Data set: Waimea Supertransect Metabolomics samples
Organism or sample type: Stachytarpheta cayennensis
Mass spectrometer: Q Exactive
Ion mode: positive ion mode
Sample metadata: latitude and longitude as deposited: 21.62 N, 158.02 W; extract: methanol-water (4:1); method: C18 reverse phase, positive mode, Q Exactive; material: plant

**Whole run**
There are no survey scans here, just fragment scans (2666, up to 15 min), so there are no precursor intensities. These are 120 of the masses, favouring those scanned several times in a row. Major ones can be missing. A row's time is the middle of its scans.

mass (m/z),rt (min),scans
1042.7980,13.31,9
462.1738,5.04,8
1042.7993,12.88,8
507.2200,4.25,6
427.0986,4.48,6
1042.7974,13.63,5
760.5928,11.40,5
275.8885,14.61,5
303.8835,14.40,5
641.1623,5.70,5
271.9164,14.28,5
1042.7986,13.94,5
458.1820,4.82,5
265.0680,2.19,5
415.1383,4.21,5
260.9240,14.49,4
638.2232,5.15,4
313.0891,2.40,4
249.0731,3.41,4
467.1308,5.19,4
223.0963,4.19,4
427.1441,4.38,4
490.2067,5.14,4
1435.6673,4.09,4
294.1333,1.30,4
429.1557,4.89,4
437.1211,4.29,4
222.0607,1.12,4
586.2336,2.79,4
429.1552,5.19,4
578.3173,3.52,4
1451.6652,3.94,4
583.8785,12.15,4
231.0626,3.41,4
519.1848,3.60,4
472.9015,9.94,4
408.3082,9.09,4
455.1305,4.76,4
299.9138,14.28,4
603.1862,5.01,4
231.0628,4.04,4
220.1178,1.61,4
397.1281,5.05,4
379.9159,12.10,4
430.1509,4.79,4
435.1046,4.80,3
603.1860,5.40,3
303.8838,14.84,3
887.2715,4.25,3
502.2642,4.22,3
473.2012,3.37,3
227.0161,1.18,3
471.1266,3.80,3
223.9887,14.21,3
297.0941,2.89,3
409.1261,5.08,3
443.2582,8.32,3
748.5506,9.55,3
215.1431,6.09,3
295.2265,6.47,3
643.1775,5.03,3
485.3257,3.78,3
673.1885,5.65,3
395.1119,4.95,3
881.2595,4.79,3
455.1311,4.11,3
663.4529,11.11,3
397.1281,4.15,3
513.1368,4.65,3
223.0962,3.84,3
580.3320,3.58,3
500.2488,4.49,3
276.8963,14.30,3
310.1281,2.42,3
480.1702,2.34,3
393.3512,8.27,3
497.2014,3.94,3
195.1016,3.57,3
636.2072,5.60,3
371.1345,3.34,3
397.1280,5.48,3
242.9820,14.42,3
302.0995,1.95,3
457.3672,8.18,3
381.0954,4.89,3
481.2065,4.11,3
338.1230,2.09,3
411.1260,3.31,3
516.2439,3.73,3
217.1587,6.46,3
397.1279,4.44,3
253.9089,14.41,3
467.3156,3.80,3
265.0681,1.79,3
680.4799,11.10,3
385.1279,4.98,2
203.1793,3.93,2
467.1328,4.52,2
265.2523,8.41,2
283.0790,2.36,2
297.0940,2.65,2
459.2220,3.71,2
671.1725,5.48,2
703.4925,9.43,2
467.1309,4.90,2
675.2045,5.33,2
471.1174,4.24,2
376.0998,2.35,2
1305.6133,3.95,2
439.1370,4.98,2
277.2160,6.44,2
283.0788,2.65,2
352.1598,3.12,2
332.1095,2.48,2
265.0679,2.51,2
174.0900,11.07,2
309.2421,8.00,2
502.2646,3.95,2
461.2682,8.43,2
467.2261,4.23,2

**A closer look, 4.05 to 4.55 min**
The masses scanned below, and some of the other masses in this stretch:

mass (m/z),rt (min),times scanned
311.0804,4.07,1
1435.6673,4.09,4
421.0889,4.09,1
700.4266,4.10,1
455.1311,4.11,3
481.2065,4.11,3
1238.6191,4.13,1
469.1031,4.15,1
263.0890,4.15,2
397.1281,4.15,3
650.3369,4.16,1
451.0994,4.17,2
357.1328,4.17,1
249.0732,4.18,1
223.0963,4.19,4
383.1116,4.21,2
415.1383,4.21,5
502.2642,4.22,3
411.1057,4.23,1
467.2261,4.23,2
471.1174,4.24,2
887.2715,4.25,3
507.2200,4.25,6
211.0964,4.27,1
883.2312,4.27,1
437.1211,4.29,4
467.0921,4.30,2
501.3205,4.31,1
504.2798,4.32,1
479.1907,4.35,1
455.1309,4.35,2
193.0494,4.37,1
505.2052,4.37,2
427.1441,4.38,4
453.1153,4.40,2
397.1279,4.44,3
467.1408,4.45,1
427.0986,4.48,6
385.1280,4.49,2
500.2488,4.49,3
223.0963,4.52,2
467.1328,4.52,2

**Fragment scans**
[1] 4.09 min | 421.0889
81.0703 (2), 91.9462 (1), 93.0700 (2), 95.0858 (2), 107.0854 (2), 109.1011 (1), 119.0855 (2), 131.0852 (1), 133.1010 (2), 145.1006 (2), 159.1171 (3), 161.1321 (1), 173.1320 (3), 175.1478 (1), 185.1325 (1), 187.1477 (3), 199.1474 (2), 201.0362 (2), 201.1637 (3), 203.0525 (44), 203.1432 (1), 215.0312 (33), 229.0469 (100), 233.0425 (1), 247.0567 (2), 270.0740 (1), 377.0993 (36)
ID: Likely formula C21H18O8 ([M+Na]+, ion C21H18NaO8+). This ion alone may not settle the call. Confidence 0.80.

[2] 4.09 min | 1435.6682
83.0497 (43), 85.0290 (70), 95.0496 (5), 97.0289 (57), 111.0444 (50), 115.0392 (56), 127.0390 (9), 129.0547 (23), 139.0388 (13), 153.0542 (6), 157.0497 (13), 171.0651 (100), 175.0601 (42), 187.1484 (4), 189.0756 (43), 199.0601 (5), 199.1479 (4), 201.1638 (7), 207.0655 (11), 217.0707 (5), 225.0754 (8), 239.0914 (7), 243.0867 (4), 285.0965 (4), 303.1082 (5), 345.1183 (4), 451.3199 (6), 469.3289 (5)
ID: Small ions: 115.0392 C5H7O3+, 111.0444 C6H7O2+, 97.0289 C5H5O2+, 85.0290 C4H5O2+, 83.0497 C5H7O+.

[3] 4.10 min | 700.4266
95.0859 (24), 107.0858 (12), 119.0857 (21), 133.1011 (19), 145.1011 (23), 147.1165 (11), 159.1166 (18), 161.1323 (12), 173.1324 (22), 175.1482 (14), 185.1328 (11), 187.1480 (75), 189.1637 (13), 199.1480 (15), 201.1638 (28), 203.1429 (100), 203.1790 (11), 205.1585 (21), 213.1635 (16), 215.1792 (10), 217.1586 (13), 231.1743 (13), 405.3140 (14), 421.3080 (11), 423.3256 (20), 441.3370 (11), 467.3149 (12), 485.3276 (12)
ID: [M+NH4]+ of C36H58O12; probably CC1(C)CCC2(C(=O)OC3OC(CO)C(O)C(O)C3O)CCC3(C)C(=CCC4C5(C)CC(O)C(O)C(CO)(CO)C5CCC43C)C2C1O or a near isomer. Confidence 0.71.

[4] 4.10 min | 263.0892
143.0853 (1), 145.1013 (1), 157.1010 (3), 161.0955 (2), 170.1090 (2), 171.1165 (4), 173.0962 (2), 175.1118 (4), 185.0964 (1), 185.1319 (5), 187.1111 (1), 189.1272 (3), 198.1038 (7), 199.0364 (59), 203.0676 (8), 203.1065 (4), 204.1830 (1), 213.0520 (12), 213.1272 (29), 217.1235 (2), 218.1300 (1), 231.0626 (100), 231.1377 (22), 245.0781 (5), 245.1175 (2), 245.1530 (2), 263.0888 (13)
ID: Tentative formulas, best first: C12H16NaO5+, score 0.10. Mass differences fit CH4O to 231.0626.

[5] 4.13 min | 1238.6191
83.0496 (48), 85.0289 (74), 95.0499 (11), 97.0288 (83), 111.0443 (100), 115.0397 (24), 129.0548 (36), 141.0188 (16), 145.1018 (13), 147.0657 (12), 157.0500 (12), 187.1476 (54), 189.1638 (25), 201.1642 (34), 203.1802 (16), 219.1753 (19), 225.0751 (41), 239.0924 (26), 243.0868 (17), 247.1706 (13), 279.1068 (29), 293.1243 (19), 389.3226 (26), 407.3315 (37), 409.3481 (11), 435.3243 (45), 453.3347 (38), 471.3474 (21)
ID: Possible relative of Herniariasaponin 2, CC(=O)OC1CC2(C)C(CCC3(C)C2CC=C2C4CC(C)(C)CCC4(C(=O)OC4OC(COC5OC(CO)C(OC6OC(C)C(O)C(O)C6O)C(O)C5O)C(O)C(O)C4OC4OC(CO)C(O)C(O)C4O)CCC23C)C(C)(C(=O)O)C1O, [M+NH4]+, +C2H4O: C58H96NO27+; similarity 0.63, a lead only. Small ions: 129.0548 C6H9O3+, 111.0443 C6H7O2+, 97.0288 C5H5O2+, 85.0289 C4H5O2+, 83.0496 C5H7O+.

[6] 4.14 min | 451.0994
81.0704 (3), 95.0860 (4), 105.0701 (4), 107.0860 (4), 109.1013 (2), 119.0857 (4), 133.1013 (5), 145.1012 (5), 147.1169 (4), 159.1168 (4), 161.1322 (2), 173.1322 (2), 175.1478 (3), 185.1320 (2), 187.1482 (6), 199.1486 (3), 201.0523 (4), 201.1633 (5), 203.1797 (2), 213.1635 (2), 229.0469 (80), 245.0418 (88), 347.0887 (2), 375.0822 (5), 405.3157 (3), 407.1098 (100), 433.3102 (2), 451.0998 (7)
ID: Likely formula C22H20O9 ([M+Na]+, ion C22H20NaO9+). Confidence 0.90.

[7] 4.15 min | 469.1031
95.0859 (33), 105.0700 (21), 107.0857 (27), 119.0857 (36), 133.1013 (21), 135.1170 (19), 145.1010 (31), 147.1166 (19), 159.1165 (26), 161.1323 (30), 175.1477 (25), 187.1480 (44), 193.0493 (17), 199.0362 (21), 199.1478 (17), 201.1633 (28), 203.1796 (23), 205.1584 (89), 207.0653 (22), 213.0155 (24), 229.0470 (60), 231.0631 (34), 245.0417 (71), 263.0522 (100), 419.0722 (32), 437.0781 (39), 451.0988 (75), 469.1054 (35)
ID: Mass differences fit CH4O to 437.0781. Small ions: 161.1323 C12H17+, 145.1010 C11H13+, 119.0857 C9H11+, 107.0857 C8H11+, 95.0859 C7H11+.

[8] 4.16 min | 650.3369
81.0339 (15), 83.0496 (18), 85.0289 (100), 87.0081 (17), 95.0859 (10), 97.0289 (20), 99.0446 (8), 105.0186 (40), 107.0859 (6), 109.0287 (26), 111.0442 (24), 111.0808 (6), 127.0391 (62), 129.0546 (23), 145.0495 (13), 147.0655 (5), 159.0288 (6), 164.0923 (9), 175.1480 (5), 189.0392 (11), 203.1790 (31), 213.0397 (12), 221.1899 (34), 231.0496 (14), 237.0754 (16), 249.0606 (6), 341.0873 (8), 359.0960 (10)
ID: Likely formula C30H48O14 ([M+NH4]+, ion C30H52NO14+). A better scan would help confirm this. Confidence 0.74.

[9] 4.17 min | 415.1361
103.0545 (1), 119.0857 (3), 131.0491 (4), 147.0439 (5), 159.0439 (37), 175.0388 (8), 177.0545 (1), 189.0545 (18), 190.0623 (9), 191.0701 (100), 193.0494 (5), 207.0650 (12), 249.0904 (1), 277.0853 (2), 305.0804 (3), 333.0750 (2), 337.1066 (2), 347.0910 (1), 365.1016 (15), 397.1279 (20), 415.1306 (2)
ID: Likely formula C20H24O8 ([M+Na]+, ion C20H24NaO8+). This ion alone may not settle the call. Confidence 0.80.

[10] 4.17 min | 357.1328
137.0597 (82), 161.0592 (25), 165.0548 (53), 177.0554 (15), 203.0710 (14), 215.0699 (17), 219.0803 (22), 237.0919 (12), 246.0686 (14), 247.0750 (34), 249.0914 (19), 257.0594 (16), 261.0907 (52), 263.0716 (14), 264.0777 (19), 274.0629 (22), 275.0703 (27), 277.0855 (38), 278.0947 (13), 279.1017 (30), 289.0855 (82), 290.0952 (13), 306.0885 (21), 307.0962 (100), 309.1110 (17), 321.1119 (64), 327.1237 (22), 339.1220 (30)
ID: Tentatively Balanophonin, COc1cc(C2Oc3c(OC)cc(C=CC=O)cc3C2CO)ccc1O or a related isomer (C20H20O6, [M+H]+). Confidence 0.51.
Possible structures for C20H20O6 [M+H]+ (probability): Balanophonin, COc1cc(C2Oc3c(OC)cc(C=CC=O)cc3C2CO)ccc1O (39%) | COc1cc2c(cc1O)-c1c(OC)cc(C=CC=O)cc1C(CO)C2O (4%) | none of these (57%)

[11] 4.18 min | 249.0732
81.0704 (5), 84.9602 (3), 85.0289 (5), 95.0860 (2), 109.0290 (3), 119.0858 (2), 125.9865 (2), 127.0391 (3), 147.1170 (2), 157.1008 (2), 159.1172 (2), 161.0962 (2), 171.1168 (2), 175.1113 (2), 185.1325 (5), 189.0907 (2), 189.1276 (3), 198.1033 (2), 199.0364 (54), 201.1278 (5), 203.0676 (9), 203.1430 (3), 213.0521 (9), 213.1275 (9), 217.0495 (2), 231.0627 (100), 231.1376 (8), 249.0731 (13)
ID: [M+Na]+ of C11H14O5; best candidate, uncertain: Genipin, COC(=O)C1=COC(O)C2C(CO)=CCC12. Confidence 0.56. Class: Prenol lipids.
Possible structures for C11H14O5 [M+Na]+ (probability): Genipin, COC(=O)C1=COC(O)C2C(CO)=CCC12 (56%) | COC(=O)C1=C2CCC(C)=C2C(O)OC1O (7%) | none of these (37%)

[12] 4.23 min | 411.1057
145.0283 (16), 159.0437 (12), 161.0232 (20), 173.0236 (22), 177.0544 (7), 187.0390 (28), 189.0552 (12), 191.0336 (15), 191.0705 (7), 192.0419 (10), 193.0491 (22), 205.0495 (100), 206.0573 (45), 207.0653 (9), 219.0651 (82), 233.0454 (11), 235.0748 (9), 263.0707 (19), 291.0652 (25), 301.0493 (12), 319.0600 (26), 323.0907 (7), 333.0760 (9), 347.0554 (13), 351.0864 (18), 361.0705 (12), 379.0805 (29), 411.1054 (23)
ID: Ion formula probably C22H19O8+. Confidence 0.50.

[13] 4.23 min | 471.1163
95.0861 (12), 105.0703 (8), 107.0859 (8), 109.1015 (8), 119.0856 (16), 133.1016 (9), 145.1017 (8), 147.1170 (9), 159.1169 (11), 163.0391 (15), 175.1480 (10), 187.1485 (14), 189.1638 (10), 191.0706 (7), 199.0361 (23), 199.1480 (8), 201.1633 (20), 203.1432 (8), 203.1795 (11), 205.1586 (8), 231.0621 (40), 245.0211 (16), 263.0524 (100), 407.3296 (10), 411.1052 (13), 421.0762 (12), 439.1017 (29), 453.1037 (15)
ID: Small ions: 159.1169 C12H15+, 147.1170 C11H15+, 133.1016 C10H13+, 119.0856 C9H11+, 95.0861 C7H11+.

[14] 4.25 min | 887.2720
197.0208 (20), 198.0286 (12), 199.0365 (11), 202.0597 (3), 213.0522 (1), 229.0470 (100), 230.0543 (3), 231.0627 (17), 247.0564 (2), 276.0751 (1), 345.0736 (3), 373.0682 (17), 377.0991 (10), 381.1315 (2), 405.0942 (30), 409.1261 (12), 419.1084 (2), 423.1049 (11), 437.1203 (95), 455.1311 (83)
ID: Ion formula probably C44H48NaO18+. Confidence 0.70.

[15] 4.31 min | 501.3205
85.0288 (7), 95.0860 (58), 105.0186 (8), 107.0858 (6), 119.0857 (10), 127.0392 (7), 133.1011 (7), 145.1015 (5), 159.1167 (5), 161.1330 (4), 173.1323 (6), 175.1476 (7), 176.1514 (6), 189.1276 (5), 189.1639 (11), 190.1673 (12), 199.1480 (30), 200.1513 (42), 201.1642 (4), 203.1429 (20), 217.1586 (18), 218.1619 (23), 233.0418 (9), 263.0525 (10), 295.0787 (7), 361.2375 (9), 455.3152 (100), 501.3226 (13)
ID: Likely formula C30H44O6 ([M+H]+, ion C30H45O6+). Confidence 0.77.

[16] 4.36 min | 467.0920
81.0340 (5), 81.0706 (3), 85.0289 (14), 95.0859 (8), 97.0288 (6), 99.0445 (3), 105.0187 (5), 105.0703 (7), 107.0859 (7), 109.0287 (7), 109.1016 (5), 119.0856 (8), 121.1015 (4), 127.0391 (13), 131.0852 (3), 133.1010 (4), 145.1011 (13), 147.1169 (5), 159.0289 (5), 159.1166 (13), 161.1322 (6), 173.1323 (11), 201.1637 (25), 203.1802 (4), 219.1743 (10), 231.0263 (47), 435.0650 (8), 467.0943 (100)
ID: Tentative formulas, best first: C15H25NaO13P+, score 0.23. Small ions: 173.1323 C13H17+, 159.1166 C12H15+, 145.1011 C11H13+, 127.0391 C6H7O3+, 85.0289 C4H5O2+.

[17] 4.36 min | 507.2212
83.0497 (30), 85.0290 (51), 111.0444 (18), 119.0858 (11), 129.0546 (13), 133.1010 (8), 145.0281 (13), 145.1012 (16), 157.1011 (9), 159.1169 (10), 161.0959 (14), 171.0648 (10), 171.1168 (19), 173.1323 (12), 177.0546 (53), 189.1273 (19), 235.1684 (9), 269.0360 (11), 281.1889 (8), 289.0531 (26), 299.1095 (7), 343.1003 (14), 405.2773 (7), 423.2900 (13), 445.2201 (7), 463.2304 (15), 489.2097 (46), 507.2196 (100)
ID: Likely formula C24H36O10 ([M+Na]+, ion C24H36NaO10+). A better scan would help confirm this. Confidence 0.73.

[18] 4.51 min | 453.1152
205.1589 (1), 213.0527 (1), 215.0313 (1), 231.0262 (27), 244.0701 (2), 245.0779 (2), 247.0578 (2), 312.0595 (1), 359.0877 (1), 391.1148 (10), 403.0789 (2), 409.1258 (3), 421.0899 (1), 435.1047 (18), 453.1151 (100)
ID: Likely formula C22H22O9 ([M+Na]+, ion C22H22NaO9+). Confidence 0.99.

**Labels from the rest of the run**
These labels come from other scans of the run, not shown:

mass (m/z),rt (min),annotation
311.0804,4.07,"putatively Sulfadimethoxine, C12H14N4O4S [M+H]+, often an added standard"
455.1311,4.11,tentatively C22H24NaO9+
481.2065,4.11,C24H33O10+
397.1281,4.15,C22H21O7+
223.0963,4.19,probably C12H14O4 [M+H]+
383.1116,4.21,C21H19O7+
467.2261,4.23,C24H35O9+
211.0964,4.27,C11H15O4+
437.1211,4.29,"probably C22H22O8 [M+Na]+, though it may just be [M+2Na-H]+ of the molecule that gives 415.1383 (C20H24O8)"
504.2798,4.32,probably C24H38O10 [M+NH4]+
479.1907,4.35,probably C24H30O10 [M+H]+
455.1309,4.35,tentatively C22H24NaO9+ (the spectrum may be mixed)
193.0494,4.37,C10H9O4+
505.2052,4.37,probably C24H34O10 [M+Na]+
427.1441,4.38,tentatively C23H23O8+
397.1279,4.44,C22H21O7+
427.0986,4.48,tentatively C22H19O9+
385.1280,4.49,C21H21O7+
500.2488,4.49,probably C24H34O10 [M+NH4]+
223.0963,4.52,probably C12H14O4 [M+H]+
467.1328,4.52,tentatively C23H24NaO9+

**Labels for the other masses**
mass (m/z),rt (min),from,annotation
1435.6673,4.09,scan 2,unknown
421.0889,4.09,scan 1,probably C21H18O8 [M+Na]+
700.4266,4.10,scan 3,"likely CC1(C)CCC2(C(=O)OC3OC(CO)C(O)C(O)C3O)CCC3(C)C(=CCC4C5(C)CC(O)C(O)C(CO)(CO)C5CCC43C)C2C1O or an isomer, C36H58O12 [M+NH4]+"
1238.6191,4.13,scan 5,unknown
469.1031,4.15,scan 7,unknown
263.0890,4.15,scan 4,unknown
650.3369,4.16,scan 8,probably C30H48O14 [M+NH4]+
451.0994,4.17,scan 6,probably C22H20O9 [M+Na]+
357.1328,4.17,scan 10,"tentatively Balanophonin or an isomer, C20H20O6 [M+H]+"
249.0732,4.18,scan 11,"tentatively Genipin, C11H14O5 [M+Na]+"
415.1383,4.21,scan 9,probably C20H24O8 [M+Na]+
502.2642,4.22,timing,probably [M+NH4]+ of the molecule that gives 507.2200 (C24H36O10)
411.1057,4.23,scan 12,tentatively C22H19O8+
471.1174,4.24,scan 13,unknown
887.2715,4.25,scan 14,tentatively C44H48NaO18+
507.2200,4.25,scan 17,probably C24H36O10 [M+Na]+
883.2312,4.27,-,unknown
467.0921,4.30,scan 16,unknown
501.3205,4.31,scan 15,probably C30H44O6 [M+H]+
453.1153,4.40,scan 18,probably C22H22O9 [M+Na]+
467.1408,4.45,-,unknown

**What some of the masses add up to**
- At 4.25 min, 2 masses probably come from one molecule, C24H36O10: 507.2200 [M+Na]+ and 502.2642 [M+NH4]+.